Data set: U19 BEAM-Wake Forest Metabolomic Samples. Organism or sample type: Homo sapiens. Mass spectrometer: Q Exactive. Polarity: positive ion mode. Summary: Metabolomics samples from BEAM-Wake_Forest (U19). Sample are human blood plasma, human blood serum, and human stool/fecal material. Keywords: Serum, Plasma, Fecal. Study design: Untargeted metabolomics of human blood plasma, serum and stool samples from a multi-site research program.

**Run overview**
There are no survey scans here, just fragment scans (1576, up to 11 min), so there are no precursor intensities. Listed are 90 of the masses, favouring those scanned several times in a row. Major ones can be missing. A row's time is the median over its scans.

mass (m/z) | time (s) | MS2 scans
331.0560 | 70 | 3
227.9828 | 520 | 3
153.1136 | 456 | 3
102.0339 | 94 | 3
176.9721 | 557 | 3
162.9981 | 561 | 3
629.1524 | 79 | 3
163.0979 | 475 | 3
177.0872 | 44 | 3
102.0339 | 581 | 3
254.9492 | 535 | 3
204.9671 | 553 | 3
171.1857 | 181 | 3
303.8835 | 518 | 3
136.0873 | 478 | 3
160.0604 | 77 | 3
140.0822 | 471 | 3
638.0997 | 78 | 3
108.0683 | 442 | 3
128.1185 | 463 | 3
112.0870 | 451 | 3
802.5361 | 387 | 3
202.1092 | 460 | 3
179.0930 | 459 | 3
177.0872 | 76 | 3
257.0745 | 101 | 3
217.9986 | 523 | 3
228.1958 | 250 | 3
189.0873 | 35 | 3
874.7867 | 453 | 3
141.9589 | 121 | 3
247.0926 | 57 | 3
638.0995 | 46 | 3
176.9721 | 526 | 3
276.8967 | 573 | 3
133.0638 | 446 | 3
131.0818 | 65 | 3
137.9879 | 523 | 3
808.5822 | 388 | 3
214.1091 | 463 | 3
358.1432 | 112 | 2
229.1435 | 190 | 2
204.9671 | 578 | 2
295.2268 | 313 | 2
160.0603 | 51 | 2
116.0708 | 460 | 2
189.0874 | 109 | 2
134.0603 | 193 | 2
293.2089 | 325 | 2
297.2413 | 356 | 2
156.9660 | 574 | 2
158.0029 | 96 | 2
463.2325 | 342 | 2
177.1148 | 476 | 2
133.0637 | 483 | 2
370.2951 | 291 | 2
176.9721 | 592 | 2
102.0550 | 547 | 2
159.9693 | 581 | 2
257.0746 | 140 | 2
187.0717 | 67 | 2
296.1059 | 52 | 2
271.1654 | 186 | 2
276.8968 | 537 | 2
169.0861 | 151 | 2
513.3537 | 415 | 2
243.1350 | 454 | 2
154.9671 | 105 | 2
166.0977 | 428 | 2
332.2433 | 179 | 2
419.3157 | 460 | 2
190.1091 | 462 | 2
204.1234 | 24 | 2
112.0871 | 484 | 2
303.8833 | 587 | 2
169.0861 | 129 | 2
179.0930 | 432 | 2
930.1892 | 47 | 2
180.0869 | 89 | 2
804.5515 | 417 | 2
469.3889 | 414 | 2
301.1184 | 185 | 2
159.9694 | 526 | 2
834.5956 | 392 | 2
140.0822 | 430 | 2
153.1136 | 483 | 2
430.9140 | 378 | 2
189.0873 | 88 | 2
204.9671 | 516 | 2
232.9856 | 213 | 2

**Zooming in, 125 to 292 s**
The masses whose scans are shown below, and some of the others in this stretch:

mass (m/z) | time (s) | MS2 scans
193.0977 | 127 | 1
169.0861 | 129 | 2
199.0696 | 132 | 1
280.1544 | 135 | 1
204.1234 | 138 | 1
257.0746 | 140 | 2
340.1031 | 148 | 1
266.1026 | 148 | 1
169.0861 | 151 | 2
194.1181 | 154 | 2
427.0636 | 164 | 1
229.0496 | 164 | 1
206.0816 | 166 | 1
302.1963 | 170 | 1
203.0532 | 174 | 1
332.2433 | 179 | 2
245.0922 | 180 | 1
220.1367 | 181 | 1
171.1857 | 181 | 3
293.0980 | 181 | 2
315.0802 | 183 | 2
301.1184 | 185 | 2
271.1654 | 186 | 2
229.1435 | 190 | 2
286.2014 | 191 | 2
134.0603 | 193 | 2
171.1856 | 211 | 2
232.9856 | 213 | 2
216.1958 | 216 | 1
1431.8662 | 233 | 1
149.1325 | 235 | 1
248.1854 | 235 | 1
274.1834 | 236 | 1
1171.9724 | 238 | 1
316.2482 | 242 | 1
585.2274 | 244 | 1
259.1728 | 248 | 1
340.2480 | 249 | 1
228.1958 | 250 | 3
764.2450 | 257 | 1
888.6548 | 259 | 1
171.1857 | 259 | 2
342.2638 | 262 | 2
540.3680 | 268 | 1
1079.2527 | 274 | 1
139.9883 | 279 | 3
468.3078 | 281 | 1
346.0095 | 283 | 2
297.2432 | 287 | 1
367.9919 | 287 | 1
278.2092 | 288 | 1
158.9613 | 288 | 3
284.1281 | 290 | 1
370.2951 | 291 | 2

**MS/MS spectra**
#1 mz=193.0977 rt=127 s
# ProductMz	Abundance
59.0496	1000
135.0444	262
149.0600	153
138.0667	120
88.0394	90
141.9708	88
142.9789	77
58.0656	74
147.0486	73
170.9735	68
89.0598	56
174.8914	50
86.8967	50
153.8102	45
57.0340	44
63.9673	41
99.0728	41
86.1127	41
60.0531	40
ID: Ion C10H13N2O2+, likely [M+H]+ of C10H12N2O2; structure open. A better scan would help confirm this.
Peaks:
- m/z 149.0600 C9H9O2+ loss of CH4N2
- m/z 138.0667 C8H10O2+•
- m/z 135.0444 C8H7O2+ loss of C2H6N2
- m/z 88.0394 C3H6NO2+
- m/z 59.0496 C3H7O+
- m/z 58.0656 C3H8N+
- m/z 57.0340 C3H5O+

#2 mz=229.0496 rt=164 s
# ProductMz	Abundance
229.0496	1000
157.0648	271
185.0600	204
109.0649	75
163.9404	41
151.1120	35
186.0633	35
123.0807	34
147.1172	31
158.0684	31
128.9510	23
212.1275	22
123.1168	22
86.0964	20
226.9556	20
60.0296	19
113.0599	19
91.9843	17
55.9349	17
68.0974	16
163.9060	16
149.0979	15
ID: Ion C13H9O4+, likely [M+H]+ of C13H8O4; structure open.
Peaks:
- m/z 229.0496 C13H9O4+ (precursor)
- m/z 185.0600 C12H9O2+ loss of CO2
- m/z 157.0648 C11H9O+ loss of C2O3
Possible structures for C13H8O4 [M+H]+ (probability):
- Urolithin, O=c1oc2cc(O)ccc2c2ccc(O)cc12: 0.34
- 8,9-dihydroxybenzo[c]chromen-6-one, O=c1oc2ccccc2c2cc(O)c(O)cc12: 0.03
- something else: 0.63

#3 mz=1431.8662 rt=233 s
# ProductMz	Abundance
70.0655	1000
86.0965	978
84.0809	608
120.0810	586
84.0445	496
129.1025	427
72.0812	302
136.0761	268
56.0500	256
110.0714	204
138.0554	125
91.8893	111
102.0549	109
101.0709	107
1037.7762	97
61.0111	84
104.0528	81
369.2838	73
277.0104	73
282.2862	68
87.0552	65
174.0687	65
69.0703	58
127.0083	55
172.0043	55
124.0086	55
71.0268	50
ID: By mass alone: 138.0554 C7H8NO2+, 136.0761 C8H10NO+, 129.1025 C6H13N2O+, 120.0810 C8H10N+, 110.0714 C5H8N3+, 102.0549 C4H8NO2+, 101.0709 C4H9N2O+, 87.0552 C3H7N2O+, 86.0965 C5H12N+, 84.0809 C5H10N+, 84.0445 C4H6NO+, 72.0812 C4H10N+, 70.0655 C4H8N+, 69.0703 C5H9+, 56.0500 C3H6N+. Formula: undetermined. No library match.

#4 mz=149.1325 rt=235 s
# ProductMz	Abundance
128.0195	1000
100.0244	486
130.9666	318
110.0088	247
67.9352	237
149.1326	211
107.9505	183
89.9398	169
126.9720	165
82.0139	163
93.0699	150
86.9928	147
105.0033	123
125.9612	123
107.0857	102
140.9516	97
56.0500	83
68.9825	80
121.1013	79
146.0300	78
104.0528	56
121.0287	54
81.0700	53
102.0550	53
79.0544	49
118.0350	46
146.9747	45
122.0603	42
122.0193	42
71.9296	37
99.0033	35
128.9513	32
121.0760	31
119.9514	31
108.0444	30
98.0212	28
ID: The ion is C11H17+. A better scan would help confirm this. Much of the strong signal is not assigned to this ion.

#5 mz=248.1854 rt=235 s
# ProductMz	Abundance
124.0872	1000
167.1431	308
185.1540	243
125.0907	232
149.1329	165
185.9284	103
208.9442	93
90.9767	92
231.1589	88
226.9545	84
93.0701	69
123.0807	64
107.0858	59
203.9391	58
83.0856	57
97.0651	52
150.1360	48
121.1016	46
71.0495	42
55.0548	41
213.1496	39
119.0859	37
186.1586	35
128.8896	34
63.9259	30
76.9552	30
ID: Ion C12H26NO4+, likely [M+NH4]+ of C12H22O4; structure open.

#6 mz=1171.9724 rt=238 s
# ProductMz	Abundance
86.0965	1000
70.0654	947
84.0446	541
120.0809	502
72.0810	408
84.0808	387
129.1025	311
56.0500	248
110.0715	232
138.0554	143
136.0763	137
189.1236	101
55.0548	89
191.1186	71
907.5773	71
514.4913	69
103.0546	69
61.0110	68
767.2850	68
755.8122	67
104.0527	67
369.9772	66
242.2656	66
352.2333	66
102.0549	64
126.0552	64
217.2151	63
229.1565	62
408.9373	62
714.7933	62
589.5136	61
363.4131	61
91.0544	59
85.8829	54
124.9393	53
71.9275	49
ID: By mass alone: 138.0554 C7H8NO2+, 136.0763 C8H10NO+, 129.1025 C6H13N2O+, 126.0552 C6H8NO2+, 120.0809 C8H10N+, 110.0715 C5H8N3+, 103.0546 C8H7+, 102.0549 C4H8NO2+, 91.0544 C7H7+, 86.0965 C5H12N+, 84.0808 C5H10N+, 84.0446 C4H6NO+, 72.0810 C4H10N+, 70.0654 C4H8N+, 56.0500 C3H6N+, 55.0548 C4H7+. Formula: undetermined. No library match.

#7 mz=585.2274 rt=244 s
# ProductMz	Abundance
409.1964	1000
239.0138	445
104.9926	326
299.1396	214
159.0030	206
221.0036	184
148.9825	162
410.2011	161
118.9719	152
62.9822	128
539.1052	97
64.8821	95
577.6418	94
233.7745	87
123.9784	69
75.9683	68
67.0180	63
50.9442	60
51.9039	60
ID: Mass differences fit C6H8O6 to 409.1964. By mass alone: 67.0180 C4H3O+. Formula: undetermined. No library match.

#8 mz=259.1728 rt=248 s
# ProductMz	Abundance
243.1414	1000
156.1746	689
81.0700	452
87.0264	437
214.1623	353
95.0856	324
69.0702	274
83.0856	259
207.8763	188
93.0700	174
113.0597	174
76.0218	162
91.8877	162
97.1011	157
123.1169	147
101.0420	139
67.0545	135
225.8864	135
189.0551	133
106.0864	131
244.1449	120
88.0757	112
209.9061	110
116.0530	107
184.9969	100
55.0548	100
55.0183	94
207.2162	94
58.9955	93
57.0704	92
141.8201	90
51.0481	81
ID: Ion formula probably C14H27O2S+.
Peaks:
- m/z 243.1414 C13H23O2S+ loss of CH4
- m/z 123.1169 C9H15+
- m/z 113.0597 C6H9O2+
- m/z 101.0420 C5H9S+
- m/z 97.1011 C7H13+
- m/z 95.0856 C7H11+
- m/z 93.0700 C7H9+
- m/z 87.0264 C4H7S+
- m/z 83.0856 C6H11+
- m/z 81.0700 C6H9+
- m/z 69.0702 C5H9+
- m/z 67.0545 C5H7+
- m/z 58.9955 C2H3S+
- m/z 57.0704 C4H9+
- m/z 55.0548 C4H7+
- m/z 55.0183 C3H3O+

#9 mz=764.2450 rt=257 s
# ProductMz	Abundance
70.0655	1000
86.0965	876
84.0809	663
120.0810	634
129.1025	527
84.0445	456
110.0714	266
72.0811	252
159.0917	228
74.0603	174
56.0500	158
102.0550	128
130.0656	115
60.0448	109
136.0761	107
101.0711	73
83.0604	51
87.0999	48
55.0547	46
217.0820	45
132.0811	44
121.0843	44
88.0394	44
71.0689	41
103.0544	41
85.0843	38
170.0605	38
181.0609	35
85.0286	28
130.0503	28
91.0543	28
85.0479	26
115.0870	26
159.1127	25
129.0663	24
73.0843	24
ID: By mass alone: 159.0917 C10H11N2+, 136.0761 C8H10NO+, 130.0656 C9H8N+, 129.1025 C6H13N2O+, 120.0810 C8H10N+, 110.0714 C5H8N3+, 102.0550 C4H8NO2+, 101.0711 C4H9N2O+, 86.0965 C5H12N+, 84.0809 C5H10N+, 84.0445 C4H6NO+, 83.0604 C4H7N2+, 74.0603 C3H8NO+, 72.0811 C4H10N+, 70.0655 C4H8N+, 60.0448 C2H6NO+, 56.0500 C3H6N+. Formula: undetermined. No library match.

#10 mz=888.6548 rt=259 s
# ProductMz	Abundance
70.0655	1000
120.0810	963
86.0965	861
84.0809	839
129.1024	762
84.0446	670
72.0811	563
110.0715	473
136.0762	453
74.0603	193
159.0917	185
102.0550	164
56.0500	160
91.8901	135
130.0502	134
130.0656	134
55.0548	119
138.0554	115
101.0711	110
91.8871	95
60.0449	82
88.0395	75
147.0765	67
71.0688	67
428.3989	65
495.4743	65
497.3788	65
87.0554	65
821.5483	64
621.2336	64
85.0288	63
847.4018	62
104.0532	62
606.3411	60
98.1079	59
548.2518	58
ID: By mass alone: 159.0917 C10H11N2+, 147.0765 C5H11N2O3+, 138.0554 C7H8NO2+, 136.0762 C8H10NO+, 130.0656 C9H8N+, 130.0502 C5H8NO3+, 129.1024 C6H13N2O+, 120.0810 C8H10N+, 110.0715 C5H8N3+, 102.0550 C4H8NO2+, 101.0711 C4H9N2O+, 88.0395 C3H6NO2+, 87.0554 C3H7N2O+, 86.0965 C5H12N+, 85.0288 C4H5O2+, 84.0809 C5H10N+, 84.0446 C4H6NO+, 74.0603 C3H8NO+, 72.0811 C4H10N+, 70.0655 C4H8N+, 60.0449 C2H6NO+, 56.0500 C3H6N+, 55.0548 C4H7+. Formula: undetermined. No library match.

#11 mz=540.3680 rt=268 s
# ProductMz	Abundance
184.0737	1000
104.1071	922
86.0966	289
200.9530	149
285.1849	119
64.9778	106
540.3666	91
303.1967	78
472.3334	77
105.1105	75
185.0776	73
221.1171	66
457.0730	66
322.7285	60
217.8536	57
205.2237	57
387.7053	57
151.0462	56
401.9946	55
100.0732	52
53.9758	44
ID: [M+H]+ of C26H54NO8P; a weak lead is CCCCCCCCCCCCCCCCCC(=O)OCC(COP(=O)([O-])OCC[N+](C)(C)C)OO or something close to it. Likely class: Glycerophospholipids. A better scan would help confirm this.
Peaks:
- m/z 540.3666 C26H55NO8P+ (precursor)
- m/z 285.1849 C19H25O2+
- m/z 221.1171 C13H17O3+
- m/z 184.0737 C5H15NO4P+
- m/z 104.1071 C5H14NO+
- m/z 86.0966 C5H12N+

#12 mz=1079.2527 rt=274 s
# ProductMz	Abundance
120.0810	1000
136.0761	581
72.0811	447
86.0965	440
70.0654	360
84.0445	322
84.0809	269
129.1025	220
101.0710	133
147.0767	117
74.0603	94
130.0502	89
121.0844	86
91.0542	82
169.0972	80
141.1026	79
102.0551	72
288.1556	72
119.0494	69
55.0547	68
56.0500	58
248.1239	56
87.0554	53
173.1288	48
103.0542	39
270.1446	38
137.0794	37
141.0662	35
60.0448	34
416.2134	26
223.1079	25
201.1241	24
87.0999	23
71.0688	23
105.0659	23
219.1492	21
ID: By mass alone: 169.0972 C8H13N2O2+, 147.0767 C5H11N2O3+, 141.1026 C7H13N2O+, 136.0761 C8H10NO+, 130.0502 C5H8NO3+, 129.1025 C6H13N2O+, 120.0810 C8H10N+, 102.0551 C4H8NO2+, 101.0710 C4H9N2O+, 91.0542 C7H7+, 87.0554 C3H7N2O+, 86.0965 C5H12N+, 84.0809 C5H10N+, 84.0445 C4H6NO+, 74.0603 C3H8NO+, 72.0811 C4H10N+, 70.0654 C4H8N+, 56.0500 C3H6N+, 55.0547 C4H7+. Formula: undetermined. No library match.

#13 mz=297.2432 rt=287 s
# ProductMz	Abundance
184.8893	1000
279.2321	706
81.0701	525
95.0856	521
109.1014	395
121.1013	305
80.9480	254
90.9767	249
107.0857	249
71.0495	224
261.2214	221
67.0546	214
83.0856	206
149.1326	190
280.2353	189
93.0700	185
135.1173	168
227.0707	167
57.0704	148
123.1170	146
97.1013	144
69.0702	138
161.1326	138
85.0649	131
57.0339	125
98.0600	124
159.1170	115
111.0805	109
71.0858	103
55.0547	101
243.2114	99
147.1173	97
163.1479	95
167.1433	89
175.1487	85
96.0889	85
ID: The ion is C18H33O3+.
Peaks:
- m/z 279.2321 C18H31O2+ loss of H2O
- m/z 261.2214 C18H29O+ loss of 2 H2O
- m/z 243.2114 C18H27+ loss of 3 H2O
- m/z 167.1433 C11H19O+
- m/z 163.1479 C12H19+
- m/z 161.1326 C12H17+
- m/z 159.1170 C12H15+
- m/z 149.1326 C11H17+
- m/z 147.1173 C11H15+
- m/z 135.1173 C10H15+
- m/z 123.1170 C9H15+
- m/z 121.1013 C9H13+
- m/z 111.0805 C7H11O+
- m/z 109.1014 C8H13+
- m/z 107.0857 C8H11+
- m/z 97.1013 C7H13+
- m/z 95.0856 C7H11+
- m/z 93.0700 C7H9+
- m/z 85.0649 C5H9O+
- m/z 83.0856 C6H11+
- m/z 81.0701 C6H9+
- m/z 71.0858 C5H11+
- m/z 71.0495 C4H7O+
- m/z 69.0702 C5H9+
- m/z 67.0546 C5H7+
- m/z 57.0704 C4H9+
- m/z 57.0339 C3H5O+
- m/z 55.0547 C4H7+

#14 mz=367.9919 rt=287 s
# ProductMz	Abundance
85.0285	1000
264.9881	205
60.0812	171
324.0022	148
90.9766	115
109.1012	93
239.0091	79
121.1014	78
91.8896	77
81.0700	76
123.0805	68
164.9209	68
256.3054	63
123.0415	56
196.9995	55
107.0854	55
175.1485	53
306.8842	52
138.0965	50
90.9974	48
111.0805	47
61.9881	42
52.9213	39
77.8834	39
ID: Mass differences fit CO2 to 324.0022. By mass alone: 123.0805 C8H11O+, 121.1014 C9H13+, 109.1012 C8H13+, 107.0854 C8H11+, 85.0285 C4H5O2+, 81.0700 C6H9+, 60.0812 C3H10N+. Formula: undetermined. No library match.

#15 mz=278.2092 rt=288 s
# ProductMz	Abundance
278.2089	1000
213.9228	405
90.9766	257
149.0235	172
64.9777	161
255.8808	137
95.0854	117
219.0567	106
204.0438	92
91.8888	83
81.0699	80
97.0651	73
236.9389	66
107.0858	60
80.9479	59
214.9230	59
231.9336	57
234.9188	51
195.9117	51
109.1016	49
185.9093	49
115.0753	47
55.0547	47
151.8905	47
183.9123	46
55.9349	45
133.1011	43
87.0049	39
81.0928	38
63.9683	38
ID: The ion is C15H29NNaO2+. Another ion of the same compound would help confirm this.

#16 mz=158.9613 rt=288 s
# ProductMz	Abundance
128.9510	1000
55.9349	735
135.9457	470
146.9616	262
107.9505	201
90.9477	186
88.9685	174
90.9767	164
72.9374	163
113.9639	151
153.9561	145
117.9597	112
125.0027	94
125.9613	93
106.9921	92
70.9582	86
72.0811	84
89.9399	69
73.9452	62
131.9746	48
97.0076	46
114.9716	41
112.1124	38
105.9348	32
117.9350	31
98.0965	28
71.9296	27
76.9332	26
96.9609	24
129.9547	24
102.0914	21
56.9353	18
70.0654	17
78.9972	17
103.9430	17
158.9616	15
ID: Reads as salt cluster ion.

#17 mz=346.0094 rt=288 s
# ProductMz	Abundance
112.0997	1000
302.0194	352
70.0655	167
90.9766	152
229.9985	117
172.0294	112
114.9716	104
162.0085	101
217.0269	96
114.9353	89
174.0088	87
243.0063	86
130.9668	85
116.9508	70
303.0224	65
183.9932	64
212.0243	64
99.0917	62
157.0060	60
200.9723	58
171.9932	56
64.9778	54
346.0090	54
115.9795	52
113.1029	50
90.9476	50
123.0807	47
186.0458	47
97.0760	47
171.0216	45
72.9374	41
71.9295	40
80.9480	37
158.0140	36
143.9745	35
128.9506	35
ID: Likely iron adduct ion: FeC10H14N2O8+.

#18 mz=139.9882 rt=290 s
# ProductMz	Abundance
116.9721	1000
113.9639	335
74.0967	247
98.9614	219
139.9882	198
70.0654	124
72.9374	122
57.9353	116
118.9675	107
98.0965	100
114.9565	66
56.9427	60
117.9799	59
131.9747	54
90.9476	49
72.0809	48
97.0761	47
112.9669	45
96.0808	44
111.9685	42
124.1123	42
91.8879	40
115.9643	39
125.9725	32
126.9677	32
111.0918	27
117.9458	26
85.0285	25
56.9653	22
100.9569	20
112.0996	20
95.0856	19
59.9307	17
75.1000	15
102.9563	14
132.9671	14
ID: Reads as inorganic or metal-containing ion.

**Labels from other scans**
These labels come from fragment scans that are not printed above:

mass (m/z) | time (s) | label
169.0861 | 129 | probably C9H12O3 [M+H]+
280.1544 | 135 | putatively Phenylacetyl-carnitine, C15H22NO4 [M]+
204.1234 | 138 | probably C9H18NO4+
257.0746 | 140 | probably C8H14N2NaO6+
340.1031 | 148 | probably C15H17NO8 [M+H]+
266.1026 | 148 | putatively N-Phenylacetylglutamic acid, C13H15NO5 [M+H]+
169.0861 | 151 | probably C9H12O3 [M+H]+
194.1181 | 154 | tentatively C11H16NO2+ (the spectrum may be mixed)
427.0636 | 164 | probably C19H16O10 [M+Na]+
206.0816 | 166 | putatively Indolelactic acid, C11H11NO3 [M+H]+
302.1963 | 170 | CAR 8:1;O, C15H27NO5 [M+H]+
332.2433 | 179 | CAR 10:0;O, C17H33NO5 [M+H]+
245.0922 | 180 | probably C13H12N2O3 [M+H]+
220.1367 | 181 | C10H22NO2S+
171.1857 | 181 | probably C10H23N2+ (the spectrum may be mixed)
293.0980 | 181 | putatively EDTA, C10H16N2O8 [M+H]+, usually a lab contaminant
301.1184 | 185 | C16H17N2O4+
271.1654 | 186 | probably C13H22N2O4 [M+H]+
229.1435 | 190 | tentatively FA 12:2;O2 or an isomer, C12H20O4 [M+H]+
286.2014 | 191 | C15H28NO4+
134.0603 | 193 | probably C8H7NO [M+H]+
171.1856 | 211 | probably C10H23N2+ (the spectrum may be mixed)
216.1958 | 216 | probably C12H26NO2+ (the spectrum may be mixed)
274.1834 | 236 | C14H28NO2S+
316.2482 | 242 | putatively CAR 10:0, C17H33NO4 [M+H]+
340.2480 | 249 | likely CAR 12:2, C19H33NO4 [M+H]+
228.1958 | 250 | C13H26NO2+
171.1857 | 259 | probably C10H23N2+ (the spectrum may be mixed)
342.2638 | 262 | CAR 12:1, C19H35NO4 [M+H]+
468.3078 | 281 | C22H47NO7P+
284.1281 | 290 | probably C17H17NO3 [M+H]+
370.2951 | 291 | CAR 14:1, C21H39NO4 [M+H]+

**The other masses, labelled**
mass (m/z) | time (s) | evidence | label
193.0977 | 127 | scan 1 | probably C10H12N2O2 [M+H]+
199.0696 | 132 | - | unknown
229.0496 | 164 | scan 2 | probably C13H8O4 [M+H]+
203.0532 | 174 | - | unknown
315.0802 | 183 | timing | probably [M+Na]+ of the molecule that gives 293.0980 (putatively EDTA), usually a lab contaminant
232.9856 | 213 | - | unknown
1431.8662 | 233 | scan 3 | unknown
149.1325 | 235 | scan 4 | probably C11H17+ (the spectrum may be mixed)
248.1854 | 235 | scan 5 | probably C12H22O4 [M+NH4]+
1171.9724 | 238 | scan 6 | unknown
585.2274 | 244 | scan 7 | unknown
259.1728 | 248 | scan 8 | tentatively C14H27O2S+
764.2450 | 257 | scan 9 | unknown
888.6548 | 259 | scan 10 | unknown
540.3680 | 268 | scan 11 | tentatively CCCCCCCCCCCCCCCCCC(=O)OCC(COP(=O)([O-])OCC[N+](C)(C)C)OO or an isomer, C26H54NO8P [M+H]+
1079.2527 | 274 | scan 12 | unknown
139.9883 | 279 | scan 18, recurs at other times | probably an inorganic or metal-containing ion (perhaps background, or a peak's tail)
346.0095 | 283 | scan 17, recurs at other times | probably an iron adduct ion (perhaps background, or a peak's tail)
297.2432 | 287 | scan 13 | C18H33O3+
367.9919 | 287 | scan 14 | unknown
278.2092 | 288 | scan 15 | probably C15H29NNaO2+
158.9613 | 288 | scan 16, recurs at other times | probably a salt cluster ion (perhaps background, or a peak's tail)

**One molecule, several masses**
- At 181 s, 2 masses probably come from one molecule, putatively EDTA (C10H16N2O8), usually a lab contaminant: 293.0980 [M+H]+ and 315.0802 [M+Na]+.